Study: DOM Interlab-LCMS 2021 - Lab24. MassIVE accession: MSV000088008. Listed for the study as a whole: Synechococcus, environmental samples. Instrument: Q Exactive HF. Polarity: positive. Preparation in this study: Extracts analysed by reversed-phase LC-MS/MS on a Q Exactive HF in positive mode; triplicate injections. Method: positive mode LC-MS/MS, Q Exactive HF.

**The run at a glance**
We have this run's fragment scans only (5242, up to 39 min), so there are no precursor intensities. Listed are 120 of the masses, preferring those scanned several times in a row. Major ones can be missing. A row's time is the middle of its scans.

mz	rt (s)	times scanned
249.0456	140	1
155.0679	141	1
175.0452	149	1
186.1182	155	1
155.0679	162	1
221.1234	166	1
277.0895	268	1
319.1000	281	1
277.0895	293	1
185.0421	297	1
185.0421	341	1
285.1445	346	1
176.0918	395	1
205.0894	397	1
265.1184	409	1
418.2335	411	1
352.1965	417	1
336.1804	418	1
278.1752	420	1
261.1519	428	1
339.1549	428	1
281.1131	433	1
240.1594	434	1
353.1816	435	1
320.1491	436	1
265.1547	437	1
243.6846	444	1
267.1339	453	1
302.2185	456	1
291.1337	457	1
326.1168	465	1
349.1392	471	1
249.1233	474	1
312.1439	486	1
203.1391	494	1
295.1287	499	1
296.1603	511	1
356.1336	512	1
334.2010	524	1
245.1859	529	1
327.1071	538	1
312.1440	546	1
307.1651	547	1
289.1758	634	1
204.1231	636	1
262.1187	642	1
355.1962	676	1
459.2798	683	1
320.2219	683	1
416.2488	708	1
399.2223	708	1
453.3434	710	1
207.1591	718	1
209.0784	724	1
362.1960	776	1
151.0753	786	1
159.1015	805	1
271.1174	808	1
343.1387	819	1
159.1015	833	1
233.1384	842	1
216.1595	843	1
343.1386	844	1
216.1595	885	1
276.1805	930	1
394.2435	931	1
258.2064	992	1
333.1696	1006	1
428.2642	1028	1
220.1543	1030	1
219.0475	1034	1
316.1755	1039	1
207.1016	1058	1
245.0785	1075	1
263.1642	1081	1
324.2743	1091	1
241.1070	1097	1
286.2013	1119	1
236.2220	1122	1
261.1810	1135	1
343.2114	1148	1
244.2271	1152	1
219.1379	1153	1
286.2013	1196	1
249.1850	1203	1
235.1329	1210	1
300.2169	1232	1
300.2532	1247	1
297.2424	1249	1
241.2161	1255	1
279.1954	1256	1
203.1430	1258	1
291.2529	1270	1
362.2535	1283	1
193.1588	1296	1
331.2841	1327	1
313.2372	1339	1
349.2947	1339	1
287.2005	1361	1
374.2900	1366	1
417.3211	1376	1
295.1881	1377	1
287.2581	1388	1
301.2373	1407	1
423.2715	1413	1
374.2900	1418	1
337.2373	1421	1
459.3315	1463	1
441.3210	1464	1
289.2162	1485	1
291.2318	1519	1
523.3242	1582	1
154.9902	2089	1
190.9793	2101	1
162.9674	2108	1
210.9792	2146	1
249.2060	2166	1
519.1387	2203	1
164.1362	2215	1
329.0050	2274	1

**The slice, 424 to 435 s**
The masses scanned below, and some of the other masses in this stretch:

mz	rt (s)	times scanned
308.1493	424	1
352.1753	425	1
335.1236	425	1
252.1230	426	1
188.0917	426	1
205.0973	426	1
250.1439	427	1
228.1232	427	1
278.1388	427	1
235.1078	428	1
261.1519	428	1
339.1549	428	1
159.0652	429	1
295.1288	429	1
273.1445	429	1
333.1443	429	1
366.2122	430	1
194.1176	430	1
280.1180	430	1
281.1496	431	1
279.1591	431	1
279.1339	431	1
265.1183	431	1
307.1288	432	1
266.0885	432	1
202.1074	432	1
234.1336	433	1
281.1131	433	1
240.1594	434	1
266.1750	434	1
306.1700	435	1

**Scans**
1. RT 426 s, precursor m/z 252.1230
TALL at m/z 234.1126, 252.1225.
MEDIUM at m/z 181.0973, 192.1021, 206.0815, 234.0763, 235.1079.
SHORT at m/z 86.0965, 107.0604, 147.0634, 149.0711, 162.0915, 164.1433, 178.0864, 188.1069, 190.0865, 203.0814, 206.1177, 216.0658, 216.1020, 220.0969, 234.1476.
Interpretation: Likely formula C13H17NO4 ([M+H]+, ion C13H18NO4+). (p = 0.97).
Annotated peaks:
  162.0915 = C10H12NO+ (C3H6O3 lost)
  192.1021 = C11H14NO2+ (C2H4O2 lost)
  206.0815 = C11H12NO3+ (C2H6O lost)
  206.1177 = C12H16NO2+ (CH2O2 lost)
  234.1126 = C13H16NO3+ (H2O lost)
  252.1225 = C13H18NO4+ precursor

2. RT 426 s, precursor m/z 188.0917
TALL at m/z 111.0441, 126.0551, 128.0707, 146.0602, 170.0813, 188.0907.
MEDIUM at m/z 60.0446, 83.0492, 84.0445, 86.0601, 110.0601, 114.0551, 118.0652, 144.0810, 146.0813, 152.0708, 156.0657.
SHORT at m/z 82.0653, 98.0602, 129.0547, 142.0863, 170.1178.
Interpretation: Ion formula C8H14NO4+; adduct and structure open. May be an in-source fragment. (p = 1.00).
Annotated peaks:
  60.0446 = C2H6NO+
  82.0653 = C5H8N+
  83.0492 = C5H7O+
  84.0445 = C4H6NO+
  86.0601 = C4H8NO+
  98.0602 = C5H8NO+ (C3H6O3 lost)
  110.0601 = C6H8NO+ (C2H6O3 lost)
  111.0441 = C6H7O2+ (C2H7NO2 lost)
  114.0551 = C5H8NO2+ (C3H6O2 lost)
  126.0551 = C6H8NO2+ (C2H6O2 lost)
  128.0707 = C6H10NO2+ (C2H4O2 lost)
  129.0547 = C6H9O3+ (C2H5NO lost)
  142.0863 = C7H12NO2+ (CH2O2 lost)
  146.0813 = C6H12NO3+ (C2H2O lost)
  152.0708 = C8H10NO2+ (2 H2O lost)
  156.0657 = C7H10NO3+ (CH4O lost)
  170.0813 = C8H12NO3+ (H2O lost)
  188.0907 = C8H14NO4+ precursor

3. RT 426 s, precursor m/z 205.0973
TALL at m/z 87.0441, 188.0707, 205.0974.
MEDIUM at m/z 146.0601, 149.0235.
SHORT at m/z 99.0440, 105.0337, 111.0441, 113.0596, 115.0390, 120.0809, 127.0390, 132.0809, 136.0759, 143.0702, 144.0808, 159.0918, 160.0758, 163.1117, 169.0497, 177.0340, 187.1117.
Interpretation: [M+H]+ of C11H12N2O2; best candidate, uncertain: Tryptophan, NC(Cc1c[nH]c2ccccc12)C(=O)O. (p = 0.64). Likely class: Indoles and derivatives.
Possible structures for C11H12N2O2 [M+H]+ (probability):
  Tryptophan, NC(Cc1c[nH]c2ccccc12)C(=O)O 64%
  2-(1H-indol-3-ylmethylamino)acetic acid, O=C(O)CNCc1c[nH]c2ccccc12 10%
  something else 26%
Annotated peaks:
  87.0441 = C4H7O2+
  105.0337 = C7H5O+
  144.0808 = C10H10N+ (CH3NO2 lost)
  146.0601 = C9H8NO+ (C2H5NO lost)
  188.0707 = C11H10NO2+ (NH3 lost)
  205.0974 = C11H13N2O2+ precursor

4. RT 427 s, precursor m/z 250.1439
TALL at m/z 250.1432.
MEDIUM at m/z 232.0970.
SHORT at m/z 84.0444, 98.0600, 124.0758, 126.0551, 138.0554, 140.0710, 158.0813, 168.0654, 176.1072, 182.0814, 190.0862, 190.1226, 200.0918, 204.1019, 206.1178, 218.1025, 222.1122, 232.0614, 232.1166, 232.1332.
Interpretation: Ion formula C14H20NO3+; adduct and structure open. (p = 1.00).
Annotated peaks:
  84.0444 = C4H6NO+
  98.0600 = C5H8NO+
  124.0758 = C7H10NO+
  126.0551 = C6H8NO2+
  138.0554 = C7H8NO2+
  140.0710 = C7H10NO2+
  158.0813 = C7H12NO3+ (C7H8 lost)
  168.0654 = C8H10NO3+ (C6H10 lost)
  176.1072 = C11H14NO+ (C3H6O2 lost)
  182.0814 = C9H12NO3+ (C5H8 lost)
  190.0862 = C11H12NO2+ (C3H8O lost)
  190.1226 = C12H16NO+ (C2H4O2 lost)
  204.1019 = C12H14NO2+ (C2H6O lost)
  206.1178 = C12H16NO2+ (C2H4O lost)
  222.1122 = C12H16NO3+ (C2H4 lost)
  232.1332 = C14H18NO2+ (H2O lost)
  250.1432 = C14H20NO3+ precursor

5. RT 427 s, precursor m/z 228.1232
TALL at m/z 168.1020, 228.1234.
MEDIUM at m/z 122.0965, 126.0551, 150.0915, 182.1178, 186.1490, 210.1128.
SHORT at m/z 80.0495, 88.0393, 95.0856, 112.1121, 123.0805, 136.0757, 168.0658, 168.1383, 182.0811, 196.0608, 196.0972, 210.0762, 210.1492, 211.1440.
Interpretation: Ion formula C11H18NO4+; adduct and structure open. (p = 1.00).
Annotated peaks:
  80.0495 = C5H6N+
  88.0393 = C3H6NO2+
  95.0856 = C7H11+
  122.0965 = C8H12N+
  123.0805 = C8H11O+
  126.0551 = C6H8NO2+
  136.0757 = C8H10NO+ (C3H8O3 lost)
  150.0915 = C9H12NO+ (C2H6O3 lost)
  168.0658 = C8H10NO3+ (C3H8O lost)
  168.1020 = C9H14NO2+ (C2H4O2 lost)
  182.0811 = C9H12NO3+ (C2H6O lost)
  182.1178 = C10H16NO2+ (CH2O2 lost)
  196.0972 = C10H14NO3+ (CH4O lost)
  210.1128 = C11H16NO3+ (H2O lost)
  228.1234 = C11H18NO4+ precursor

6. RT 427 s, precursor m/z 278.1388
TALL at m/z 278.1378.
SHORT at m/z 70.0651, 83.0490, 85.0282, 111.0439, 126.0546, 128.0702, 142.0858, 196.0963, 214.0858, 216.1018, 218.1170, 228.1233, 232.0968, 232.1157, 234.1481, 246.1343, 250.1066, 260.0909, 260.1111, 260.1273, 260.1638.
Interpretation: Tentative composition C15H20NO4+. (p = 0.90).
Annotated peaks:
  70.0651 = C4H8N+
  83.0490 = C5H7O+
  85.0282 = C4H5O2+
  111.0439 = C6H7O2+
  126.0546 = C6H8NO2+
  128.0702 = C6H10NO2+
  142.0858 = C7H12NO2+
  196.0963 = C10H14NO3+ (C5H6O lost)
  214.0858 = C13H12NO2+
  216.1018 = C13H14NO2+ (C2H6O2 lost)
  218.1170 = C13H16NO2+ (C2H4O2 lost)
  228.1233 = C11H18NO4+ (C4H2 lost)
  232.0968 = C13H14NO3+ (C2H6O lost)
  234.1481 = C14H20NO2+ (CO2 lost)
  260.1273 = C15H18NO3+ (H2O lost)
  278.1378 = C15H20NO4+ precursor

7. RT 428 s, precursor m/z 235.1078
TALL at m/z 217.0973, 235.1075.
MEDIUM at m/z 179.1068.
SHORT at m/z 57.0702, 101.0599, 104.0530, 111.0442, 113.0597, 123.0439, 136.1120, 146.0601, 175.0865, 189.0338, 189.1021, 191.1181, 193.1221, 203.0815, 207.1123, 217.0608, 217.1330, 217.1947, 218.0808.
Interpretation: Ion formula C12H15N2O3+; adduct and structure open. (p = 1.00).
Annotated peaks:
  57.0702 = C4H9+
  101.0599 = C5H9O2+
  111.0442 = C6H7O2+
  113.0597 = C6H9O2+
  136.1120 = C9H14N+ (C3HNO3 lost)
  146.0601 = C9H8NO+ (C3H7NO2 lost)
  175.0865 = C10H11N2O+ (C2H4O2 lost)
  179.1068 = C11H15O2+ (CN2O lost)
  189.1021 = C11H13N2O+ (CH2O2 lost)
  191.1181 = C11H15N2O+ (CO2 lost)
  203.0815 = C11H11N2O2+ (CH4O lost)
  207.1123 = C11H15N2O2+ (CO lost)
  217.0973 = C12H13N2O2+ (H2O lost)
  235.1075 = C12H15N2O3+ precursor

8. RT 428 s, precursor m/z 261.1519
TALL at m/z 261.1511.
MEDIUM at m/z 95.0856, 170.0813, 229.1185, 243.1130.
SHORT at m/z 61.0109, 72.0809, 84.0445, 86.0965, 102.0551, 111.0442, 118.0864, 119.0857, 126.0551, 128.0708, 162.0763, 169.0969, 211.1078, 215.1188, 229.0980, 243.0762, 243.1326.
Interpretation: By mass alone: 118.0864 C5H12NO2+, 95.0856 C7H11+, 72.0809 C4H10N+.

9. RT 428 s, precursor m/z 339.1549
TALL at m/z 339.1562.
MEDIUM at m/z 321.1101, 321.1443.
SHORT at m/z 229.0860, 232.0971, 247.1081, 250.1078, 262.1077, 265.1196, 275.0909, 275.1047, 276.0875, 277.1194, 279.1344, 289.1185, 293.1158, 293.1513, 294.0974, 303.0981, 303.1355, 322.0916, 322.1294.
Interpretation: Ion formula C16H23N2O6+; adduct and structure open. A better scan would help confirm this. (p = 0.92).
Possible structures for C16H22N2O6 [M+H]+ (probability):
  Pyriferine b, C=C1CCC(OC)C(=O)C1=C(O)C1(C)NC(=O)CCC(N)C(=O)O1 11%
  something else 89%
Annotated peaks:
  229.0860 = C14H13O3+
  232.0971 = C13H14NO3+
  247.1081 = C13H15N2O3+ (C3H8O3 lost)
  250.1078 = C13H16NO4+ (C3H7NO2 lost)
  262.1077 = C14H16NO4+ (C2H7NO2 lost)
  275.0909 = C15H15O5+
  276.0875 = C14H14NO5+
  277.1194 = C14H17N2O4+ (C2H6O2 lost)
  279.1344 = C14H19N2O4+ (C2H4O2 lost)
  289.1185 = C15H17N2O4+
  294.0974 = C14H16NO6+ (C2H7N lost)
  321.1443 = C16H21N2O5+ (H2O lost)
  322.1294 = C16H20NO6+ (NH3 lost)
  339.1562 = C16H23N2O6+ precursor

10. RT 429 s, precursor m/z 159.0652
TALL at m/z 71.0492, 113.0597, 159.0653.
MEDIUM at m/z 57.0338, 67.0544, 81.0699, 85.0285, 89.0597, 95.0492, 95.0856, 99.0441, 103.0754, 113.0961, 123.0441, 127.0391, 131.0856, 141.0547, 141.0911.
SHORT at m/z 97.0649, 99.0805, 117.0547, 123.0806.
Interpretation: Likely formula C7H10O4 ([M+H]+, ion C7H11O4+). (p = 0.88).
Annotated peaks:
  57.0338 = C3H5O+
  67.0544 = C5H7+ (C2H4O4 lost)
  71.0492 = C4H7O+ (C3H4O3 lost)
  81.0699 = C6H9+ (CH2O4 lost)
  85.0285 = C4H5O2+ (C3H6O2 lost)
  89.0597 = C4H9O2+ (C3H2O2 lost)
  95.0492 = C6H7O+ (CH2O2 + H2O lost)
  97.0649 = C6H9O+ (CH2O3 lost)
  99.0441 = C5H7O2+ (C2H4O2 lost)
  103.0754 = C5H11O2+ (C2O2 lost)
  113.0597 = C6H9O2+ (CH2O2 lost)
  117.0547 = C5H9O3+ (C2H2O lost)
  123.0441 = C7H7O2+ (2 H2O lost)
  127.0391 = C6H7O3+ (CH4O lost)
  141.0547 = C7H9O3+ (H2O lost)
  159.0653 = C7H11O4+ precursor

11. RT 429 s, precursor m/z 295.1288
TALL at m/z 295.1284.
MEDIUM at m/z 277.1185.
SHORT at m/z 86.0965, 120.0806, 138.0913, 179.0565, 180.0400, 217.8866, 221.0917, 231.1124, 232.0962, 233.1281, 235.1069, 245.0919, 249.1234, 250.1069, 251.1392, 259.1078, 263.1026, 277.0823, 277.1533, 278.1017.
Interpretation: Ion formula C14H19N2O5+; adduct and structure open. (p = 0.95).
Annotated peaks:
  86.0965 = C5H12N+
  120.0806 = C8H10N+
  138.0913 = C8H12NO+
  221.0917 = C11H13N2O3+ (C3H6O2 lost)
  231.1124 = C13H15N2O2+ (CH2O2 + H2O lost)
  232.0962 = C13H14NO3+ (CH5NO2 lost)
  233.1281 = C13H17N2O2+ (CH2O3 lost)
  235.1069 = C12H15N2O3+ (C2H4O2 lost)
  245.0919 = C13H13N2O3+
  249.1234 = C13H17N2O3+ (CH2O2 lost)
  250.1069 = C13H16NO4+ (CH3NO lost)
  251.1392 = C13H19N2O3+ (CO2 lost)
  259.1078 = C14H15N2O3+ (2 H2O lost)
  263.1026 = C13H15N2O4+ (CH4O lost)
  277.1185 = C14H17N2O4+ (H2O lost)
  278.1017 = C14H16NO5+ (NH3 lost)
  295.1284 = C14H19N2O5+ precursor

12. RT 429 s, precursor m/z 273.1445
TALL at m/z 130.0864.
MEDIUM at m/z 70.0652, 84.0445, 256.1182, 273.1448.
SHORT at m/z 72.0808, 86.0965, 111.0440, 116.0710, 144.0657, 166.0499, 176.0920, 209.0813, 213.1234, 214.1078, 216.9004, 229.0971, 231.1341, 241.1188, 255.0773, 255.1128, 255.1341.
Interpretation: Likely formula C12H20N2O5 ([M+H]+, ion C12H21N2O5+). (p = 0.95).
Possible structures for C12H20N2O5 [M+H]+ (probability):
  COC(=O)C(N)CCC(=O)N1CCCC1C(=O)OC (in silico) 17%
  something else 83%
Annotated peaks:
  70.0652 = C4H8N+
  84.0445 = C4H6NO+
  86.0965 = C5H12N+
  130.0864 = C6H12NO2+
  144.0657 = C6H10NO3+
  213.1234 = C10H17N2O3+ (C2H4O2 lost)
  231.1341 = C10H19N2O4+ (C2H2O lost)
  241.1188 = C11H17N2O4+ (CH4O lost)
  255.1341 = C12H19N2O4+ (H2O lost)
  256.1182 = C12H18NO5+ (NH3 lost)
  273.1448 = C12H21N2O5+ precursor

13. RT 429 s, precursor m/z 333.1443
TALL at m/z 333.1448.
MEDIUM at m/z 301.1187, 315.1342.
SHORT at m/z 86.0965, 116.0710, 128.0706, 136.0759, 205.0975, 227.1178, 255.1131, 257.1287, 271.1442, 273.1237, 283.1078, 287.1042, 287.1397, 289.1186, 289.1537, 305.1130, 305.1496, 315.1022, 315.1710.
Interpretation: Likely formula C17H20N2O5 ([M+H]+, ion C17H21N2O5+). (p = 0.85).
Annotated peaks:
  86.0965 = C5H12N+
  116.0710 = C5H10NO2+
  128.0706 = C6H10NO2+
  136.0759 = C8H10NO+
  205.0975 = C11H13N2O2+
  227.1178 = C14H15N2O+
  255.1131 = C15H15N2O2+ (C2H6O3 lost)
  257.1287 = C15H17N2O2+ (C2H4O3 lost)
  271.1442 = C16H19N2O2+ (CH2O3 lost)
  273.1237 = C15H17N2O3+ (C2H4O2 lost)
  283.1078 = C16H15N2O3+
  287.1397 = C16H19N2O3+ (CH2O2 lost)
  289.1186 = C15H17N2O4+ (C2H4O lost)
  301.1187 = C16H17N2O4+ (CH4O lost)
  305.1130 = C15H17N2O5+ (C2H4 lost)
  305.1496 = C16H21N2O4+ (CO lost)
  315.1342 = C17H19N2O4+ (H2O lost)
  333.1448 = C17H21N2O5+ precursor

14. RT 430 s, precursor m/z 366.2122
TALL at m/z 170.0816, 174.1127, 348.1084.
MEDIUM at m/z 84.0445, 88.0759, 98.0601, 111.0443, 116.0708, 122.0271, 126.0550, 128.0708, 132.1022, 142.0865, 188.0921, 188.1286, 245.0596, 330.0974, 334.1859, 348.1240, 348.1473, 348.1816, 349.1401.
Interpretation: Likely formula C16H31NO8 ([M+H]+, ion C16H32NO8+). (p = 0.81).
Annotated peaks:
  84.0445 = C4H6NO+
  88.0759 = C4H10NO+
  98.0601 = C5H8NO+
  111.0443 = C6H7O2+
  116.0708 = C5H10NO2+
  126.0550 = C6H8NO2+
  128.0708 = C6H10NO2+
  132.1022 = C6H14NO2+
  142.0865 = C7H12NO2+
  170.0816 = C8H12NO3+
  174.1127 = C8H16NO3+
  188.0921 = C8H14NO4+
  188.1286 = C9H18NO3+
  334.1859 = C15H28NO7+ (CH4O lost)

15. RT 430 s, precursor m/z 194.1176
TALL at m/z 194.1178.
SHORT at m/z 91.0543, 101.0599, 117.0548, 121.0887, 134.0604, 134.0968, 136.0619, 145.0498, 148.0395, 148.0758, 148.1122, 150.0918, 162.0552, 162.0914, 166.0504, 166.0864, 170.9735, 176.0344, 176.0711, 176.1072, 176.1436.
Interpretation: Likely formula C11H15NO2 ([M+H]+, ion C11H16NO2+). (p = 0.84).
Annotated peaks:
  91.0543 = C7H7+
  101.0599 = C5H9O2+ (C6H7N lost)
  121.0887 = C8H11N+•
  134.0604 = C8H8NO+ (C3H8O lost)
  134.0968 = C9H12N+ (C2H4O2 lost)
  148.0758 = C9H10NO+ (C2H6O lost)
  148.1122 = C10H14N+ (CH2O2 lost)
  150.0918 = C9H12NO+ (C2H4O lost)
  162.0914 = C10H12NO+ (CH4O lost)
  166.0864 = C9H12NO2+ (C2H4 lost)
  176.1072 = C11H14NO+ (H2O lost)
  194.1178 = C11H16NO2+ precursor

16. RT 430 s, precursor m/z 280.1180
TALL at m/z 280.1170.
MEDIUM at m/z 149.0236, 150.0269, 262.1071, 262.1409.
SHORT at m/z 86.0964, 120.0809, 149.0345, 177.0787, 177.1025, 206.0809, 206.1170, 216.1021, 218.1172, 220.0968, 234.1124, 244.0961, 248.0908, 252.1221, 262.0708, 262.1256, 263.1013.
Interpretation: Likely formula C14H17NO5 ([M+H]+, ion C14H18NO5+). (p = 0.86).
Annotated peaks:
  86.0964 = C5H12N+
  120.0809 = C8H10N+
  149.0236 = C8H5O3+
  177.0787 = C10H11NO2+•
  206.0809 = C11H12NO3+ (C3H6O2 lost)
  206.1170 = C12H16NO2+ (C2H2O3 lost)
  216.1021 = C13H14NO2+ (CH2O2 + H2O lost)
  218.1172 = C13H16NO2+ (CH2O3 lost)
  220.0968 = C12H14NO3+ (C2H4O2 lost)
  234.1124 = C13H16NO3+ (CH2O2 lost)
  244.0961 = C14H14NO3+ (2 H2O lost)
  262.1071 = C14H16NO4+ (H2O lost)
  280.1170 = C14H18NO5+ precursor

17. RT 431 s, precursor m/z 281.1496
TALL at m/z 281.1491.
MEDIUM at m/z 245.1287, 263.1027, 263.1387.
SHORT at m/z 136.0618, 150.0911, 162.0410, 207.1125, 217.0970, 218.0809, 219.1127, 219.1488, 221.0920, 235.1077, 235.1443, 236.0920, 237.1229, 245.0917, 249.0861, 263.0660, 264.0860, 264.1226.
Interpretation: Tentative composition C14H21N2O4+. Another ion of the same compound would help confirm this. (p = 0.86).
Annotated peaks:
  150.0911 = C9H12NO+
  207.1125 = C11H15N2O2+ (C3H6O2 lost)
  217.0970 = C12H13N2O2+
  218.0809 = C12H12NO3+
  219.1127 = C12H15N2O2+ (C2H6O2 lost)
  219.1488 = C13H19N2O+ (CH2O3 lost)
  221.0920 = C11H13N2O3+ (C3H8O lost)
  235.1077 = C12H15N2O3+ (C2H6O lost)
  235.1443 = C13H19N2O2+ (CH2O2 lost)
  236.0920 = C12H14NO4+ (C2H7N lost)
  237.1229 = C12H17N2O3+ (C2H4O lost)
  245.1287 = C14H17N2O2+ (2 H2O lost)
  263.1387 = C14H19N2O3+ (H2O lost)
  264.1226 = C14H18NO4+ (NH3 lost)
  281.1491 = C14H21N2O4+ precursor

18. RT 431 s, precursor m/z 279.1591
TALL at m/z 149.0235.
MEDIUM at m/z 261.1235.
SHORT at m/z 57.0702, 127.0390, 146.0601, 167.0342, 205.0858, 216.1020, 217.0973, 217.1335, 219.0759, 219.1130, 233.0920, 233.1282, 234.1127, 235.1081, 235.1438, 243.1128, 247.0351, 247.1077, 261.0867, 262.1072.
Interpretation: [M+H]+ of C16H22O4; a weak lead is Dibutyl phthalate, CCCCOC(=O)c1ccccc1C(=O)OCCCC or something close to it. (p = 0.52).
Possible structures for C16H22O4 [M+H]+ (probability):
  Dibutyl phthalate, CCCCOC(=O)c1ccccc1C(=O)OCCCC 14%
  Octyl hydrogen phthalate, CCCCCCCCOC(=O)c1ccccc1C(=O)O 8%
  Butyl isobutyl phthalate, CCCCOC(=O)c1ccccc1C(=O)OCC(C)C 5%
  Diisobutyl phthalate, CC(C)COC(=O)c1ccccc1C(=O)OCC(C)C 4%
  something else 69%
Annotated peaks:
  57.0702 = C4H9+
  149.0235 = C8H5O3+

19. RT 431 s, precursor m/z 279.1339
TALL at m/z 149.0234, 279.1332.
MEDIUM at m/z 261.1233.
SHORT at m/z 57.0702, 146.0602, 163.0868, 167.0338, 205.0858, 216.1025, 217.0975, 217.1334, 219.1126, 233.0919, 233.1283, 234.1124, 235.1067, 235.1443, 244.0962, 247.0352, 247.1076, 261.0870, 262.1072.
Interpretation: Ion formula C14H19N2O4+; adduct and structure open. (p = 0.99).
Annotated peaks:
  57.0702 = C4H9+
  149.0234 = C8H5O3+
  233.1283 = C13H17N2O2+ (CH2O2 lost)
  261.1233 = C14H17N2O3+ (H2O lost)
  262.1072 = C14H16NO4+ (NH3 lost)
  279.1332 = C14H19N2O4+ precursor

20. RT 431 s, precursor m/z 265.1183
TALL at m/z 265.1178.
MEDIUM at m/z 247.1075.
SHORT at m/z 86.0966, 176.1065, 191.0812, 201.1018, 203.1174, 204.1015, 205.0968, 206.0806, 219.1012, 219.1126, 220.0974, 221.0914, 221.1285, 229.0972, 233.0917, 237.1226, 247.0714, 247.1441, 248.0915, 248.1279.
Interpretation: Ion formula C13H17N2O4+; adduct and structure open. A better scan would help confirm this. (p = 0.95).
Annotated peaks:
  86.0966 = C5H12N+
  176.1065 = C11H14NO+ (C2H3NO3 lost)
  191.0812 = C10H11N2O2+ (C3H6O2 lost)
  201.1018 = C12H13N2O+ (CH2O2 + H2O lost)
  203.1174 = C12H15N2O+ (CH2O3 lost)
  204.1015 = C12H14NO2+ (CH3NO2 lost)
  205.0968 = C11H13N2O2+ (C2H4O2 lost)
  206.0806 = C11H12NO3+ (C2H5NO lost)
  219.1126 = C12H15N2O2+ (CH2O2 lost)
  220.0974 = C12H14NO3+ (CH3NO lost)
  221.0914 = C11H13N2O3+ (C2H4O lost)
  221.1285 = C12H17N2O2+ (CO2 lost)
  229.0972 = C13H13N2O2+ (2 H2O lost)
  233.0917 = C12H13N2O3+ (CH4O lost)
  237.1226 = C12H17N2O3+ (CO lost)
  247.1075 = C13H15N2O3+ (H2O lost)
  248.0915 = C13H14NO4+ (NH3 lost)
  265.1178 = C13H17N2O4+ precursor

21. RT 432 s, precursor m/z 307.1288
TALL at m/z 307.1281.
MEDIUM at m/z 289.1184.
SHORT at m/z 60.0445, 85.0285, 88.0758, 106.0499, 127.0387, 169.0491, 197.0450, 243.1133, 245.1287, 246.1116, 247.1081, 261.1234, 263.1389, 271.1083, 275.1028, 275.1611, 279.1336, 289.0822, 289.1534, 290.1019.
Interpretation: Ion formula C15H19N2O5+; adduct and structure open. (p = 0.99).
Annotated peaks:
  60.0445 = C2H6NO+
  85.0285 = C4H5O2+
  88.0758 = C4H10NO+
  106.0499 = C3H8NO3+
  127.0387 = C6H7O3+
  169.0491 = C8H9O4+
  197.0450 = C9H9O5+
  243.1133 = C14H15N2O2+ (CH2O2 + H2O lost)
  245.1287 = C14H17N2O2+ (CH2O3 lost)
  247.1081 = C13H15N2O3+ (C2H4O2 lost)
  261.1234 = C14H17N2O3+ (CH2O2 lost)
  263.1389 = C14H19N2O3+ (CO2 lost)
  271.1083 = C15H15N2O3+ (2 H2O lost)
  275.1028 = C14H15N2O4+ (CH4O lost)
  279.1336 = C14H19N2O4+ (CO lost)
  289.1184 = C15H17N2O4+ (H2O lost)
  290.1019 = C15H16NO5+ (NH3 lost)
  307.1281 = C15H19N2O5+ precursor

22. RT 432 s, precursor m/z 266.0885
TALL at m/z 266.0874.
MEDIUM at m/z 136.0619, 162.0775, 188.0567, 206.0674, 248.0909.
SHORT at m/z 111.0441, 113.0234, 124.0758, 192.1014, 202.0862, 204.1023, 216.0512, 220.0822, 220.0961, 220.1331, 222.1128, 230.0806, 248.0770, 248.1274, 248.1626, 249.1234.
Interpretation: Likely formula C10H11N5O4 ([M+H]+, ion C10H12N5O4+). (p = 0.89).
Annotated peaks:
  111.0441 = C6H7O2+
  113.0234 = C5H5O3+
  124.0758 = C7H10NO+
  136.0619 = C5H6N5+
  162.0775 = C7H8N5+
  188.0567 = C8H6N5O+ (C2H6O3 lost)
  206.0674 = C8H8N5O2+ (C2H4O2 lost)
  216.0512 = C9H6N5O2+
  220.0822 = C9H10N5O2+ (CH2O2 lost)
  266.0874 = C10H12N5O4+ precursor

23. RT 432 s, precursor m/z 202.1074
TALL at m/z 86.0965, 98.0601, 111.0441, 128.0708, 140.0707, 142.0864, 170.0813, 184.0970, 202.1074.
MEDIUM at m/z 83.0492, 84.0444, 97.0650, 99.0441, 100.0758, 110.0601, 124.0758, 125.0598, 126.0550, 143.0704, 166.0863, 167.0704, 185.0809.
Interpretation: Ion formula C9H16NO4+; adduct and structure open. May be an in-source fragment. (p = 0.99).
Annotated peaks:
  83.0492 = C5H7O+
  84.0444 = C4H6NO+
  86.0965 = C5H12N+
  97.0650 = C6H9O+
  98.0601 = C5H8NO+
  99.0441 = C5H7O2+
  100.0758 = C5H10NO+
  110.0601 = C6H8NO+ (C3H8O3 lost)
  111.0441 = C6H7O2+ (C3H9NO2 lost)
  124.0758 = C7H10NO+ (C2H6O3 lost)
  125.0598 = C7H9O2+ (C2H7NO2 lost)
  126.0550 = C6H8NO2+ (C3H8O2 lost)
  128.0708 = C6H10NO2+ (C3H6O2 lost)
  140.0707 = C7H10NO2+ (C2H6O2 lost)
  142.0864 = C7H12NO2+ (C2H4O2 lost)
  143.0704 = C7H11O3+ (C2H5NO lost)
  166.0863 = C9H12NO2+ (2 H2O lost)
  167.0704 = C9H11O3+ (H2O + NH3 lost)
  170.0813 = C8H12NO3+ (CH4O lost)
  184.0970 = C9H14NO3+ (H2O lost)
  185.0809 = C9H13O4+ (NH3 lost)
  202.1074 = C9H16NO4+ precursor

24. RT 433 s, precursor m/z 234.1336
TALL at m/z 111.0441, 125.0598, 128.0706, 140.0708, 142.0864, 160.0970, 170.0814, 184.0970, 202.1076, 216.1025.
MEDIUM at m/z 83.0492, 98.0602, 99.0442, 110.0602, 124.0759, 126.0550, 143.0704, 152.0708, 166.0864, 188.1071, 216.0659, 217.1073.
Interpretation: Likely formula C10H19NO5 ([M+H]+, ion C10H20NO5+). (p = 0.95).
Annotated peaks:
  83.0492 = C5H7O+
  98.0602 = C5H8NO+
  99.0442 = C5H7O2+
  110.0602 = C6H8NO+
  111.0441 = C6H7O2+
  124.0759 = C7H10NO+
  125.0598 = C7H9O2+
  126.0550 = C6H8NO2+
  128.0706 = C6H10NO2+
  140.0708 = C7H10NO2+
  142.0864 = C7H12NO2+ (C3H8O3 lost)
  143.0704 = C7H11O3+ (C3H9NO2 lost)
  152.0708 = C8H10NO2+
  160.0970 = C7H14NO3+ (C3H6O2 lost)
  166.0864 = C9H12NO2+
  170.0814 = C8H12NO3+
  184.0970 = C9H14NO3+
  202.1076 = C9H16NO4+ (CH4O lost)
  217.1073 = C10H17O5+ (NH3 lost)

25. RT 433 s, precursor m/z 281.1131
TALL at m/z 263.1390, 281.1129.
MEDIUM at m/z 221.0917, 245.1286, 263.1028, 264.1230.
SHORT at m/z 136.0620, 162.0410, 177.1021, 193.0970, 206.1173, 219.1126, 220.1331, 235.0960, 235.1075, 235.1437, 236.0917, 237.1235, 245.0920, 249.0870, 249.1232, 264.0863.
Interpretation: Tentative composition C13H17N2O5+. The call may need more than this one scan.

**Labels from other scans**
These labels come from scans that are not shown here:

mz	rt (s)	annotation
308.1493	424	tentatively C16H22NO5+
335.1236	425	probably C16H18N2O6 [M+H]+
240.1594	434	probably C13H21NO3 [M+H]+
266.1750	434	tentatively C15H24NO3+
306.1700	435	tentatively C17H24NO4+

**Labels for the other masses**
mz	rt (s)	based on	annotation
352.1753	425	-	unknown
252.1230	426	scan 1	probably C13H17NO4 [M+H]+
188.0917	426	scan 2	C8H14NO4+
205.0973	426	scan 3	tentatively Tryptophan, C11H12N2O2 [M+H]+
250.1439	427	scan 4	C14H20NO3+
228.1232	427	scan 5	C11H18NO4+
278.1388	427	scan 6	tentatively C15H20NO4+
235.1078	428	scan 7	C12H15N2O3+
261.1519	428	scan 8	unknown
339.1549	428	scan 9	probably C16H23N2O6+
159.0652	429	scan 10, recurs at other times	probably C7H10O4 [M+H]+ (perhaps background, or a peak's tail)
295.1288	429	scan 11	C14H19N2O5+
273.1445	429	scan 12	probably C12H20N2O5 [M+H]+
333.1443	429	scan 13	probably C17H20N2O5 [M+H]+
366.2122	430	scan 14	probably C16H31NO8 [M+H]+
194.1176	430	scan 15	probably C11H15NO2 [M+H]+
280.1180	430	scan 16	probably C14H17NO5 [M+H]+
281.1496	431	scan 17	tentatively C14H21N2O4+
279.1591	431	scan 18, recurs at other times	tentatively Dibutyl phthalate or an isomer, C16H22O4 [M+H]+, usually a lab contaminant (perhaps background, or a peak's tail)
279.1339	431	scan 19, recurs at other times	C14H19N2O4+ (perhaps background, or a peak's tail)
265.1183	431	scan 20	probably C13H17N2O4+
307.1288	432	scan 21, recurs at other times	C15H19N2O5+ (perhaps background, or a peak's tail)
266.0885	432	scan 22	probably C10H11N5O4 [M+H]+
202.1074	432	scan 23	C9H16NO4+
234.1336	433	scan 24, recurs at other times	probably C10H19NO5 [M+H]+ (perhaps background, or a peak's tail)
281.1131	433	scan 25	tentatively C13H17N2O5+